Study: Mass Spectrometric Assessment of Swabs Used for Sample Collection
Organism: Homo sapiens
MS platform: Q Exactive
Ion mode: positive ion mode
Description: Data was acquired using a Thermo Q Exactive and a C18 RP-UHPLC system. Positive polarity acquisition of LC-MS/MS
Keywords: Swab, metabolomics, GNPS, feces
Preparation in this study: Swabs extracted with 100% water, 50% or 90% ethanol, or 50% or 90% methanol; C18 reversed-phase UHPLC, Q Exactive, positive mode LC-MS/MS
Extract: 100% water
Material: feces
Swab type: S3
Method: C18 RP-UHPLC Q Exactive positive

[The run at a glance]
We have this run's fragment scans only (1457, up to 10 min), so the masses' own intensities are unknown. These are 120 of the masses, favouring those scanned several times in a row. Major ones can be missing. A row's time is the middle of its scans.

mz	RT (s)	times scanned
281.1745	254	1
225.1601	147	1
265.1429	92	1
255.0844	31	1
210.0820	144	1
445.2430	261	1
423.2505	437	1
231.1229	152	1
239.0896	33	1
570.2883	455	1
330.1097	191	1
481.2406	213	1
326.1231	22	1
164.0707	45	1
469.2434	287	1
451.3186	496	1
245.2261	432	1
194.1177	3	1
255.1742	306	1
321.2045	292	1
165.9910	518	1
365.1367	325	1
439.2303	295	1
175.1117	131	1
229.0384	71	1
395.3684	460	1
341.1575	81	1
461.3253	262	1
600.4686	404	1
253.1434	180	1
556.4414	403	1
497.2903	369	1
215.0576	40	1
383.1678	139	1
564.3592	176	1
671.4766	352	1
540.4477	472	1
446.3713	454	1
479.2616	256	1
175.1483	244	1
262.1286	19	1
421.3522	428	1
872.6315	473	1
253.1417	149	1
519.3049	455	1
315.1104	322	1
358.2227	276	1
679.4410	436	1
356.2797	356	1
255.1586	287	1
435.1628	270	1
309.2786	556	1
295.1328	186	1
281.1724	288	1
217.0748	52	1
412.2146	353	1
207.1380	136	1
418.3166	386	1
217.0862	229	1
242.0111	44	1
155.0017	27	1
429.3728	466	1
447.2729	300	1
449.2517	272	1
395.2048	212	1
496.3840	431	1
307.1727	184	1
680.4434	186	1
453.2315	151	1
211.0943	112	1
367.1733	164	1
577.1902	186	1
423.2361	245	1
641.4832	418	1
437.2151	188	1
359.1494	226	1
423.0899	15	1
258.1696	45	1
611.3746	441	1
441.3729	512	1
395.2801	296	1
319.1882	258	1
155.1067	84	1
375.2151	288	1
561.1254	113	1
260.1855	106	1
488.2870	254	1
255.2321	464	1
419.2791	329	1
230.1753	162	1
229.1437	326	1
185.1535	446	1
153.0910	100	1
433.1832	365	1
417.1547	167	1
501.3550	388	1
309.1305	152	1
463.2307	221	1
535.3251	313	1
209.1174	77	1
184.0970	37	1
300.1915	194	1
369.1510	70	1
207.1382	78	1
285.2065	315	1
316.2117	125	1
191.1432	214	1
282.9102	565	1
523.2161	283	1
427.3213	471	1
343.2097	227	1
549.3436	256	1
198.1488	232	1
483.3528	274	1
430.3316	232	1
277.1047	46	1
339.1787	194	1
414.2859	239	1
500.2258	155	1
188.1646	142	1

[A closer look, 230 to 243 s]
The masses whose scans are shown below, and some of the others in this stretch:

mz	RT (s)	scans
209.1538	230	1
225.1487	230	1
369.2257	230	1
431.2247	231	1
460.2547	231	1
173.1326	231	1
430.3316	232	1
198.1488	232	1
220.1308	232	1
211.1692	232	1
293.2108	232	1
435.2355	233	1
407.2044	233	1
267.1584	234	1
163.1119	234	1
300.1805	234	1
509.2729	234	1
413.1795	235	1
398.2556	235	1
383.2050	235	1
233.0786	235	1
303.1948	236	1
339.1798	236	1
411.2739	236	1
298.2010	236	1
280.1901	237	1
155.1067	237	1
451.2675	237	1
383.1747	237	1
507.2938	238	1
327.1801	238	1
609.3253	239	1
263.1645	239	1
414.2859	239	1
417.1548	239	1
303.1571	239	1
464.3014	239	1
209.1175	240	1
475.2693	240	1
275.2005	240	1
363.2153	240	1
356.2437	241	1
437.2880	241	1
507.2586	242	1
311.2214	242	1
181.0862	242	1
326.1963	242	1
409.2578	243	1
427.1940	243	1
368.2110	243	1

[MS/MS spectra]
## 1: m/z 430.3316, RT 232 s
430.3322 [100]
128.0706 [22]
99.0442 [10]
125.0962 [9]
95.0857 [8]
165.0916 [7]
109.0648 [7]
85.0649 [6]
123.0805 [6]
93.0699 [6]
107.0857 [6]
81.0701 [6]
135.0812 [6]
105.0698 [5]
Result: Best ion formula, uncertain: C27H44NO3+.
Assigned peaks:
81.0701 = C6H9+
85.0649 = C5H9O+
93.0699 = C7H9+
95.0857 = C7H11+
99.0442 = C5H7O2+
105.0698 = C8H9+
107.0857 = C8H11+
109.0648 = C7H9O+
123.0805 = C8H11O+
125.0962 = C8H13O+
128.0706 = C6H10NO2+
135.0812 = C9H11O+
165.0916 = C10H13O2+
430.3322 = C27H44NO3+ precursor

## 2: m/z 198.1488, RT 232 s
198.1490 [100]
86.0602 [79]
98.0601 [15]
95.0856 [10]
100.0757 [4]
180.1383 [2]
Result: Composition C11H20NO2+; not identified further.
Assigned peaks:
86.0602 = C4H8NO+ (C7H12O lost)
95.0856 = C7H11+ (C4H9NO2 lost)
98.0601 = C5H8NO+ (C6H12O lost)
100.0757 = C5H10NO+ (C6H10O lost)
198.1490 = C11H20NO2+ precursor

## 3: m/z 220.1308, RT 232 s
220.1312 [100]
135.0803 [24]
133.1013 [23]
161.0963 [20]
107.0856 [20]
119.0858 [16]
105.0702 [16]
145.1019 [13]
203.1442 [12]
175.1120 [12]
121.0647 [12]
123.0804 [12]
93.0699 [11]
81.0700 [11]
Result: Composition C11H19NNaO2+; not identified further. This ion alone may not settle the call.
Assigned peaks:
81.0700 = C6H9+ (C5H10NNaO2 lost)
93.0699 = C7H9+ (C4H10NNaO2 lost)
105.0702 = C8H9+
107.0856 = C8H11+ (C3H8NNaO2 lost)
119.0858 = C9H11+
121.0647 = C8H9O+
123.0804 = C8H11O+ (C3H8NNaO lost)
133.1013 = C10H13+
135.0803 = C9H11O+
145.1019 = C11H13+
161.0963 = C11H13O+
220.1312 = C11H19NNaO2+ precursor

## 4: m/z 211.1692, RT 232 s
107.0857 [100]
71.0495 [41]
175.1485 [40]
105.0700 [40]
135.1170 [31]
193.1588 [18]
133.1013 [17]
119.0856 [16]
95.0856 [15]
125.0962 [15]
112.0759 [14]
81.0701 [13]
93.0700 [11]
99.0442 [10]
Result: C13H23O2+; most likely C13H22O2 as [M+H]+. No structure assigned.
Assigned peaks:
71.0495 = C4H7O+ (C9H16O lost)
81.0701 = C6H9+ (C7H14O2 lost)
93.0700 = C7H9+ (C6H14O2 lost)
95.0856 = C7H11+ (C6H12O2 lost)
99.0442 = C5H7O2+ (C8H16 lost)
105.0700 = C8H9+
107.0857 = C8H11+ (C5H12O2 lost)
125.0962 = C8H13O+ (C5H10O lost)
133.1013 = C10H13+
135.1170 = C10H15+ (C3H8O2 lost)
175.1485 = C13H19+ (2 H2O lost)
193.1588 = C13H21O+ (H2O lost)
Structure candidates for C13H22O2 [M+H]+, most likely first:
CC(=O)CCC=C(C)CCC(=O)C(C)C (in silico): 0.09
C=C1CCC(O)C(C)(C)C1CCC(C)=O: 0.07
4-(4-hydroxy-2,6,6-trimethylcyclohexen-1-yl)butan-2-one, CC(=O)CCC1=C(C)CC(O)CC1(C)C: 0.04
none of these: 0.80

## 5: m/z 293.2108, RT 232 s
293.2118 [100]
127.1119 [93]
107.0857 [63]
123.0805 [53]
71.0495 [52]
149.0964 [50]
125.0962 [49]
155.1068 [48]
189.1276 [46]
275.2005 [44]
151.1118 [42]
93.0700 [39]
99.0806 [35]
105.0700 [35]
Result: Composition C18H29O3+; not identified further.
Assigned peaks:
71.0495 = C4H7O+
93.0700 = C7H9+
99.0806 = C6H11O+ (C12H18O2 lost)
105.0700 = C8H9+ (C10H20O3 lost)
107.0857 = C8H11+ (C10H18O3 lost)
123.0805 = C8H11O+ (C10H18O2 lost)
125.0962 = C8H13O+ (C10H16O2 lost)
127.1119 = C8H15O+ (C10H14O2 lost)
149.0964 = C10H13O+ (C8H16O2 lost)
151.1118 = C10H15O+ (C8H14O2 lost)
155.1068 = C9H15O2+ (C9H14O lost)
189.1276 = C13H17O+ (C5H12O2 lost)
275.2005 = C18H27O2+ (H2O lost)
293.2118 = C18H29O3+ precursor

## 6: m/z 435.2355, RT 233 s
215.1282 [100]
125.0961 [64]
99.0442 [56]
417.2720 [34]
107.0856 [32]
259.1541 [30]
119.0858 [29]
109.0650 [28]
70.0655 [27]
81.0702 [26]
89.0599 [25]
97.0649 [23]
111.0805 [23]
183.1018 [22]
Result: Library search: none. No confident formula. Low-mass fragments fit 125.0961 C8H13O+, 119.0858 C9H11+, 111.0805 C7H11O+, 109.0650 C7H9O+, 107.0856 C8H11+, 99.0442 C5H7O2+, 97.0649 C6H9O+, 89.0599 C4H9O2+, 81.0702 C6H9+, 70.0655 C4H8N+.

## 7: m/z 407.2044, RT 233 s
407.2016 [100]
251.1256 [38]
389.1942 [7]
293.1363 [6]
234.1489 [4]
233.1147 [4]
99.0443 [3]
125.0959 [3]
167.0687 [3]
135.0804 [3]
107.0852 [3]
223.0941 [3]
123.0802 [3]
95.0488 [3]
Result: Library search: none. No confident formula. Neutral losses: H2O to 389.1942. Low-mass fragments fit 135.0804 C9H11O+, 125.0959 C8H13O+, 107.0852 C8H11+, 99.0443 C5H7O2+.

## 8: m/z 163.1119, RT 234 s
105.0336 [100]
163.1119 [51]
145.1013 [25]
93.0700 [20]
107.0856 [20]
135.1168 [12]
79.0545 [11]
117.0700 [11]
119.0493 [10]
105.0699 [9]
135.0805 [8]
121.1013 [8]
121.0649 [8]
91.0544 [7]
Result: Composition C11H15O+; not identified further.
Assigned peaks:
79.0545 = C6H7+ (C5H8O lost)
91.0544 = C7H7+ (C4H8O lost)
93.0700 = C7H9+ (C4H6O lost)
105.0336 = C7H5O+ (C4H10 lost)
105.0699 = C8H9+ (C3H6O lost)
107.0856 = C8H11+ (C3H4O lost)
117.0700 = C9H9+ (C2H6O lost)
119.0493 = C8H7O+ (C3H8 lost)
121.0649 = C8H9O+ (C3H6 lost)
121.1013 = C9H13+ (C2H2O lost)
135.0805 = C9H11O+ (C2H4 lost)
135.1168 = C10H15+ (CO lost)
145.1013 = C11H13+ (H2O lost)
163.1119 = C11H15O+ precursor

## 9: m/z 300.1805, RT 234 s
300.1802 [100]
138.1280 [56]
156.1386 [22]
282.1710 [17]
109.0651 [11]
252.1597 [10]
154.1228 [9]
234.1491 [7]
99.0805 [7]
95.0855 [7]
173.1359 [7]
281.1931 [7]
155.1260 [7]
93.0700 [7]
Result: Composition C15H26NO5+; not identified further.
Assigned peaks:
93.0700 = C7H9+
95.0855 = C7H11+
99.0805 = C6H11O+
109.0651 = C7H9O+ (C8H17NO4 lost)
138.1280 = C9H16N+ (C6H10O5 lost)
154.1228 = C9H16NO+ (C6H10O4 lost)
156.1386 = C9H18NO+ (C6H8O4 lost)
234.1491 = C14H20NO2+
252.1597 = C14H22NO3+ (CH4O2 lost)
282.1710 = C15H24NO4+ (H2O lost)
300.1802 = C15H26NO5+ precursor

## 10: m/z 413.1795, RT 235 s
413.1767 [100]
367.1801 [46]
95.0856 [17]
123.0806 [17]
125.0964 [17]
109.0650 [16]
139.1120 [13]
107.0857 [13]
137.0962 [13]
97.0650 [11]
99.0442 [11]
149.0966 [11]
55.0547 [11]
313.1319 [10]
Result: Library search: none. No confident formula. Low-mass fragments fit 149.0966 C10H13O+, 139.1120 C9H15O+, 137.0962 C9H13O+, 125.0964 C8H13O+, 123.0806 C8H11O+, 109.0650 C7H9O+, 107.0857 C8H11+, 99.0442 C5H7O2+, 97.0650 C6H9O+, 95.0856 C7H11+, 55.0547 C4H7+.

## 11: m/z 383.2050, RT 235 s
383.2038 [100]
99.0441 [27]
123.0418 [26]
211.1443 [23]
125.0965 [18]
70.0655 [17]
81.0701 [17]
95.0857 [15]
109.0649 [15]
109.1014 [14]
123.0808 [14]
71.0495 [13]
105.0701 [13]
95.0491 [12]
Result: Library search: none. Ranked ion formulas (unconfirmed): C19H28N4NaO3+, score 0.10. Low-mass fragments fit 125.0965 C8H13O+, 123.0808 C8H11O+, 109.1014 C8H13+, 109.0649 C7H9O+, 105.0701 C8H9+, 99.0441 C5H7O2+, 95.0857 C7H11+, 95.0491 C6H7O+, 81.0701 C6H9+, 71.0495 C4H7O+, 70.0655 C4H8N+.

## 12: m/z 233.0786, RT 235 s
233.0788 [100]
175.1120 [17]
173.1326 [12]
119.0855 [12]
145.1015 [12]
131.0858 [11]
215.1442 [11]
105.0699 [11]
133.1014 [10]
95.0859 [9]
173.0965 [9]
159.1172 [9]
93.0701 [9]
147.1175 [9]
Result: Best ion formula, uncertain: C11H14NaO4+.
Assigned peaks:
93.0701 = C7H9+ (C4H5NaO4 lost)
95.0859 = C7H11+ (C4H3NaO4 lost)
105.0699 = C8H9+ (C3H5NaO4 lost)
119.0855 = C9H11+ (C2H3NaO4 lost)
131.0858 = C10H11+ (CH3NaO4 lost)
233.0788 = C11H14NaO4+ precursor

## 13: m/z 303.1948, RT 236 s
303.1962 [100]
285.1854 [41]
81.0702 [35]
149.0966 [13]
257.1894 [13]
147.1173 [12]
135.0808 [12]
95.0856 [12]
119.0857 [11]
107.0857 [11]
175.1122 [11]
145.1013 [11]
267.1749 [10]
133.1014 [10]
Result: Composition C19H27O3+; not identified further.
Assigned peaks:
81.0702 = C6H9+
95.0856 = C7H11+
107.0857 = C8H11+ (C11H16O3 lost)
119.0857 = C9H11+ (C10H16O3 lost)
133.1014 = C10H13+ (C9H14O3 lost)
135.0808 = C9H11O+ (C10H16O2 lost)
145.1013 = C11H13+ (C8H14O3 lost)
147.1173 = C11H15+ (C8H12O3 lost)
149.0966 = C10H13O+ (C9H14O2 lost)
175.1122 = C12H15O+ (C7H12O2 lost)
257.1894 = C18H25O+ (CH2O2 lost)
267.1749 = C19H23O+ (2 H2O lost)
285.1854 = C19H25O2+ (H2O lost)
303.1962 = C19H27O3+ precursor

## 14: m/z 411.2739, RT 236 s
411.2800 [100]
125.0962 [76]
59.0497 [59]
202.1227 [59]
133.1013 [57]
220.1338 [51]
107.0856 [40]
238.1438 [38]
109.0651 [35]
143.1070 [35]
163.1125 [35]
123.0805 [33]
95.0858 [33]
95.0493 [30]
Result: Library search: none. No confident formula. Low-mass fragments fit 163.1125 C11H15O+, 143.1070 C8H15O2+, 133.1013 C10H13+, 125.0962 C8H13O+, 123.0805 C8H11O+, 109.0651 C7H9O+, 107.0856 C8H11+, 95.0858 C7H11+, 95.0493 C6H7O+, 59.0497 C3H7O+.

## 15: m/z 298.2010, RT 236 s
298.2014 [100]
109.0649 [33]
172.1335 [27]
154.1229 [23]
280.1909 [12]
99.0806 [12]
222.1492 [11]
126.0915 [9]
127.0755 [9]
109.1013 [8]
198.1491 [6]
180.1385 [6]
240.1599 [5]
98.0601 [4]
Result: Composition C16H28NO4+; not identified further.
Assigned peaks:
98.0601 = C5H8NO+
99.0806 = C6H11O+ (C10H17NO3 lost)
109.0649 = C7H9O+ (C9H19NO3 lost)
109.1013 = C8H13+ (C8H15NO4 lost)
126.0915 = C7H12NO+ (C9H16O3 lost)
127.0755 = C7H11O2+ (C9H17NO2 lost)
154.1229 = C9H16NO+ (C7H12O3 lost)
172.1335 = C9H18NO2+ (C7H10O2 lost)
180.1385 = C11H18NO+ (C5H10O3 lost)
198.1491 = C11H20NO2+ (C5H8O2 lost)
222.1492 = C13H20NO2+ (C3H8O2 lost)
240.1599 = C13H22NO3+ (C3H6O lost)
280.1909 = C16H26NO3+ (H2O lost)
298.2014 = C16H28NO4+ precursor

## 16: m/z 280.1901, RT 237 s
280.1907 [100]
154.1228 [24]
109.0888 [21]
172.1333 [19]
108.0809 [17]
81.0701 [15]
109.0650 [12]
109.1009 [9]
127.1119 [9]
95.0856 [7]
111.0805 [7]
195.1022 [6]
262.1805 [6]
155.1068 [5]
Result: Composition C16H26NO3+; not identified further.
Assigned peaks:
81.0701 = C6H9+ (C10H17NO3 lost)
95.0856 = C7H11+ (C9H15NO3 lost)
108.0809 = C7H10N+ (C9H16O3 lost)
109.0650 = C7H9O+ (C9H17NO2 lost)
109.1009 = C8H13+ (C8H13NO3 lost)
111.0805 = C7H11O+ (C9H15NO2 lost)
127.1119 = C8H15O+ (C8H11NO2 lost)
154.1228 = C9H16NO+ (C7H10O2 lost)
155.1068 = C9H15O2+ (C7H11NO lost)
172.1333 = C9H18NO2+ (C7H8O lost)
195.1022 = C11H15O3+ (C5H11N lost)
262.1805 = C16H24NO2+ (H2O lost)
280.1907 = C16H26NO3+ precursor

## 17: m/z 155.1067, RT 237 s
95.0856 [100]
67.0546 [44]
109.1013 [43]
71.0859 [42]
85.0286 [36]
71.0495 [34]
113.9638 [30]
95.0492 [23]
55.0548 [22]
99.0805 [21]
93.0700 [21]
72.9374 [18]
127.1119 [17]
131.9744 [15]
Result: Composition C9H15O2+; not identified further.
Assigned peaks:
55.0548 = C4H7+ (C5H8O2 lost)
67.0546 = C5H7+ (C4H8O2 lost)
71.0495 = C4H7O+ (C5H8O lost)
71.0859 = C5H11+ (C4H4O2 lost)
85.0286 = C4H5O2+ (C5H10 lost)
93.0700 = C7H9+ (C2H6O2 lost)
95.0492 = C6H7O+ (C3H8O lost)
95.0856 = C7H11+ (C2H4O2 lost)
99.0805 = C6H11O+ (C3H4O lost)
109.1013 = C8H13+ (CH2O2 lost)
127.1119 = C8H15O+ (CO lost)

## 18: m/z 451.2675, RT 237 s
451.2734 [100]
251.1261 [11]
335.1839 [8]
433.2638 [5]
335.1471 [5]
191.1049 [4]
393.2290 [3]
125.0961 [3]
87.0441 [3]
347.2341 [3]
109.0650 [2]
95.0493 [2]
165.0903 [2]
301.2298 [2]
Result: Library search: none. No confident formula. Low-mass fragments fit 125.0961 C8H13O+, 109.0650 C7H9O+, 95.0493 C6H7O+, 87.0441 C4H7O2+.

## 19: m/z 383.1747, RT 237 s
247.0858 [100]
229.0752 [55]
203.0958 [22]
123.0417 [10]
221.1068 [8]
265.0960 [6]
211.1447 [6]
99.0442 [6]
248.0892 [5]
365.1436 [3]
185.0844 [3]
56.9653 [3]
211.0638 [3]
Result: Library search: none. Ranked ion formulas (unconfirmed): C17H27N4O4S+, score 0.11. Low-mass fragments fit 99.0442 C5H7O2+.

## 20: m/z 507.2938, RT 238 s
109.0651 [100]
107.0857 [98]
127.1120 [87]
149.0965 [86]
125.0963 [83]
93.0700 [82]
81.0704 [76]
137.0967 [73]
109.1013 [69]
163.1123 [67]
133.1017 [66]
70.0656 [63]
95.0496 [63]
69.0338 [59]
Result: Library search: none. No confident formula. Low-mass fragments fit 163.1123 C11H15O+, 149.0965 C10H13O+, 137.0967 C9H13O+, 133.1017 C10H13+, 127.1120 C8H15O+, 125.0963 C8H13O+, 109.1013 C8H13+, 109.0651 C7H9O+, 107.0857 C8H11+, 95.0496 C6H7O+, 93.0700 C7H9+, 81.0704 C6H9+, 70.0656 C4H8N+, 69.0338 C4H5O+.

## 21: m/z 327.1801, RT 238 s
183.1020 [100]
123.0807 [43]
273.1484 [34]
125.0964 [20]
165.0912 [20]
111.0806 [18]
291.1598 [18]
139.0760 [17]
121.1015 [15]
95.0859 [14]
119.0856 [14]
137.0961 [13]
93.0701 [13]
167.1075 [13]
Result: Composition C17H27O6+; not identified further.
Assigned peaks:
93.0701 = C7H9+
95.0859 = C7H11+
111.0806 = C7H11O+
119.0856 = C9H11+
121.1015 = C9H13+
123.0807 = C8H11O+
125.0964 = C8H13O+
137.0961 = C9H13O+ (C8H14O5 lost)
139.0760 = C8H11O2+ (C9H16O4 lost)
165.0912 = C10H13O2+ (C7H14O4 lost)
167.1075 = C10H15O2+ (C7H12O4 lost)
183.1020 = C10H15O3+ (C7H12O3 lost)
273.1484 = C17H21O3+ (3 H2O lost)
291.1598 = C17H23O4+ (2 H2O lost)

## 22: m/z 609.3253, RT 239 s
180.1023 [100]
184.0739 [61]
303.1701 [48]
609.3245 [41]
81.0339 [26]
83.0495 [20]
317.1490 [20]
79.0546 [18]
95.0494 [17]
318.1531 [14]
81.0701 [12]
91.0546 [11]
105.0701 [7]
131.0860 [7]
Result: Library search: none. No confident formula. Low-mass fragments fit 131.0860 C10H11+, 105.0701 C8H9+, 95.0494 C6H7O+, 91.0546 C7H7+, 83.0495 C5H7O+, 81.0701 C6H9+, 81.0339 C5H5O+, 79.0546 C6H7+.

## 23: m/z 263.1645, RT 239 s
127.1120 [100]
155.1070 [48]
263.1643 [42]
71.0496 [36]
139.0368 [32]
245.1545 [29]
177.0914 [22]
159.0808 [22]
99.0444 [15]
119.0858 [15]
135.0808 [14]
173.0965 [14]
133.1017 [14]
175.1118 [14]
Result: Composition C16H23O3+; not identified further.
Assigned peaks:
71.0496 = C4H7O+ (C12H16O2 lost)
99.0444 = C5H7O2+ (C11H16O lost)
119.0858 = C9H11+ (C7H12O3 lost)
127.1120 = C8H15O+ (C8H8O2 lost)
133.1017 = C10H13+ (C6H10O3 lost)
135.0808 = C9H11O+ (C7H12O2 lost)
155.1070 = C9H15O2+ (C7H8O lost)
159.0808 = C11H11O+ (C5H12O2 lost)
173.0965 = C12H13O+ (C4H10O2 lost)
175.1118 = C12H15O+ (C4H8O2 lost)
177.0914 = C11H13O2+ (C5H10O lost)
245.1545 = C16H21O2+ (H2O lost)
263.1643 = C16H23O3+ precursor

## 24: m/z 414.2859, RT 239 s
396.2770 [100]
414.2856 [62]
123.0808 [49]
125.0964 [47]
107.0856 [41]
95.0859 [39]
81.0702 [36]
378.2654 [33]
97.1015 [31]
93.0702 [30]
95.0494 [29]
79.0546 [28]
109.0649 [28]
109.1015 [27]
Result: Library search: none. No confident formula. Neutral losses: H2O to 396.2770, 2 H2O to 378.2654. Low-mass fragments fit 125.0964 C8H13O+, 123.0808 C8H11O+, 109.1015 C8H13+, 109.0649 C7H9O+, 107.0856 C8H11+, 97.1015 C7H13+, 95.0859 C7H11+, 95.0494 C6H7O+, 93.0702 C7H9+, 81.0702 C6H9+, 79.0546 C6H7+.

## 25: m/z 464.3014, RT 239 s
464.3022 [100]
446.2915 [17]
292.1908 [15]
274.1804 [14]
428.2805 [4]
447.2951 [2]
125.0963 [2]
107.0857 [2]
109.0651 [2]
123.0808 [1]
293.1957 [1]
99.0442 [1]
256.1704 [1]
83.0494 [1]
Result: Composition C26H42NO6+; not identified further.
Assigned peaks:
83.0494 = C5H7O+
99.0442 = C5H7O2+
107.0857 = C8H11+
109.0651 = C7H9O+
123.0808 = C8H11O+
125.0963 = C8H13O+
256.1704 = C17H22NO+
274.1804 = C17H24NO2+ (C9H18O4 lost)
292.1908 = C17H26NO3+ (C9H16O3 lost)
428.2805 = C26H38NO4+ (2 H2O lost)
446.2915 = C26H40NO5+ (H2O lost)
464.3022 = C26H42NO6+ precursor

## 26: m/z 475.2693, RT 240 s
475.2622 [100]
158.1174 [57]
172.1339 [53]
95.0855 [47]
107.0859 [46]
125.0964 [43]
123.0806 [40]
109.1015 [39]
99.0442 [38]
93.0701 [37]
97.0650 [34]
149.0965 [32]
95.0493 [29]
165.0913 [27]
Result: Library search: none. No confident formula. Low-mass fragments fit 172.1339 C9H18NO2+, 158.1174 C8H16NO2+, 149.0965 C10H13O+, 125.0964 C8H13O+, 123.0806 C8H11O+, 109.1015 C8H13+, 107.0859 C8H11+, 99.0442 C5H7O2+, 97.0650 C6H9O+, 95.0855 C7H11+, 95.0493 C6H7O+, 93.0701 C7H9+.

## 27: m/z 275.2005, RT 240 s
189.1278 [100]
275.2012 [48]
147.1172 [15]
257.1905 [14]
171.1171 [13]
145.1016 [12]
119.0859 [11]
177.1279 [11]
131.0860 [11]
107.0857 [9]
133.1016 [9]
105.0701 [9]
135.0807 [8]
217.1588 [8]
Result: Composition C18H27O2+; not identified further.
Assigned peaks:
105.0701 = C8H9+ (C10H18O2 lost)
107.0857 = C8H11+ (C10H16O2 lost)
119.0859 = C9H11+ (C9H16O2 lost)
131.0860 = C10H11+ (C8H16O2 lost)
133.1016 = C10H13+ (C8H14O2 lost)
135.0807 = C9H11O+ (C9H16O lost)
145.1016 = C11H13+ (C7H14O2 lost)
147.1172 = C11H15+ (C7H12O2 lost)
171.1171 = C13H15+ (C5H12O2 lost)
177.1279 = C12H17O+ (C6H10O lost)
189.1278 = C13H17O+ (C5H10O lost)
217.1588 = C15H21O+ (C3H6O lost)
257.1905 = C18H25O+ (H2O lost)
275.2012 = C18H27O2+ precursor

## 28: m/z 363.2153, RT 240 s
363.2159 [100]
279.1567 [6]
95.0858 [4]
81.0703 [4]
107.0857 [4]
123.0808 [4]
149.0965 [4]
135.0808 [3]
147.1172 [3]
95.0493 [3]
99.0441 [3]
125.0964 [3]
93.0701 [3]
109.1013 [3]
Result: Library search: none. No confident formula. Low-mass fragments fit 149.0965 C10H13O+, 147.1172 C11H15+, 135.0808 C9H11O+, 125.0964 C8H13O+, 123.0808 C8H11O+, 109.1013 C8H13+, 107.0857 C8H11+, 99.0441 C5H7O2+, 95.0858 C7H11+, 95.0493 C6H7O+, 93.0701 C7H9+, 81.0703 C6H9+.

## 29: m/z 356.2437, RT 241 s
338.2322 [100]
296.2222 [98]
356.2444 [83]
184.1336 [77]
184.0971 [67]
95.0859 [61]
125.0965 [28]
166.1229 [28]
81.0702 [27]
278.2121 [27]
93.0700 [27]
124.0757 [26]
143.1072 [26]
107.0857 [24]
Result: Best ion formula, uncertain: C19H34NO5+.
Assigned peaks:
81.0702 = C6H9+
93.0700 = C7H9+
95.0859 = C7H11+
107.0857 = C8H11+
124.0757 = C7H10NO+
125.0965 = C8H13O+
143.1072 = C8H15O2+
166.1229 = C10H16NO+ (C9H18O4 lost)
184.0971 = C9H14NO3+ (C10H20O2 lost)
184.1336 = C10H18NO2+ (C9H16O3 lost)
278.2121 = C17H28NO2+ (C2H6O3 lost)
296.2222 = C17H30NO3+ (C2H4O2 lost)
338.2322 = C19H32NO4+ (H2O lost)
356.2444 = C19H34NO5+ precursor

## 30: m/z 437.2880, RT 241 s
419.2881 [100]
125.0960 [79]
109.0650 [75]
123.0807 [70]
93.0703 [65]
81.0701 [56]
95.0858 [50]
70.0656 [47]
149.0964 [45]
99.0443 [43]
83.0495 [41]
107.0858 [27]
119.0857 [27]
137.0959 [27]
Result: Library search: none. No confident formula. Low-mass fragments fit 149.0964 C10H13O+, 137.0959 C9H13O+, 125.0960 C8H13O+, 123.0807 C8H11O+, 119.0857 C9H11+, 109.0650 C7H9O+, 107.0858 C8H11+, 99.0443 C5H7O2+, 95.0858 C7H11+, 93.0703 C7H9+, 83.0495 C5H7O+, 81.0701 C6H9+, 70.0656 C4H8N+.

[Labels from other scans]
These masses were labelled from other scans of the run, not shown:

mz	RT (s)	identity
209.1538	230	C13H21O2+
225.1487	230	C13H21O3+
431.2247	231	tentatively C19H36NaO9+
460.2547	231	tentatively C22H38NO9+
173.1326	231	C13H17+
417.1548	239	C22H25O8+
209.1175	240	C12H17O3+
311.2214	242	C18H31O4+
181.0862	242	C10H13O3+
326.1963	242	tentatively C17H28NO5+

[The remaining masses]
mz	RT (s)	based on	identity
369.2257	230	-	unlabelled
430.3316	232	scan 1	tentatively C27H44NO3+
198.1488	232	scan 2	C11H20NO2+
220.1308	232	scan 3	probably C11H19NNaO2+
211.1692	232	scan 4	probably C13H22O2 [M+H]+
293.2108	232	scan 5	C18H29O3+
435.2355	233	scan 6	unlabelled
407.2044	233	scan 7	unlabelled
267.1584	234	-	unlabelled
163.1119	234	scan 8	C11H15O+
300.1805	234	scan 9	C15H26NO5+
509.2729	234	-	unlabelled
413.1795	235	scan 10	unlabelled
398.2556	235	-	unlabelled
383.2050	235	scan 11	unlabelled
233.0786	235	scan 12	tentatively C11H14NaO4+
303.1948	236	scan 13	C19H27O3+
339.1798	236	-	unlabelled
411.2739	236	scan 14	unlabelled
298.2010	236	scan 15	C16H28NO4+
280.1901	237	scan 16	C16H26NO3+
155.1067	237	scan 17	C9H15O2+
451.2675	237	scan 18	unlabelled
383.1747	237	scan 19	unlabelled
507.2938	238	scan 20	unlabelled
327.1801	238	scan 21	C17H27O6+
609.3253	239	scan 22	unlabelled
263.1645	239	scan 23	C16H23O3+
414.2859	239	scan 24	unlabelled
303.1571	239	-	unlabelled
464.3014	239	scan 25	C26H42NO6+
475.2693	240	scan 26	unlabelled
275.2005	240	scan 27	C18H27O2+
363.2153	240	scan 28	unlabelled
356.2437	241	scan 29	tentatively C19H34NO5+
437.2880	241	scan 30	unlabelled
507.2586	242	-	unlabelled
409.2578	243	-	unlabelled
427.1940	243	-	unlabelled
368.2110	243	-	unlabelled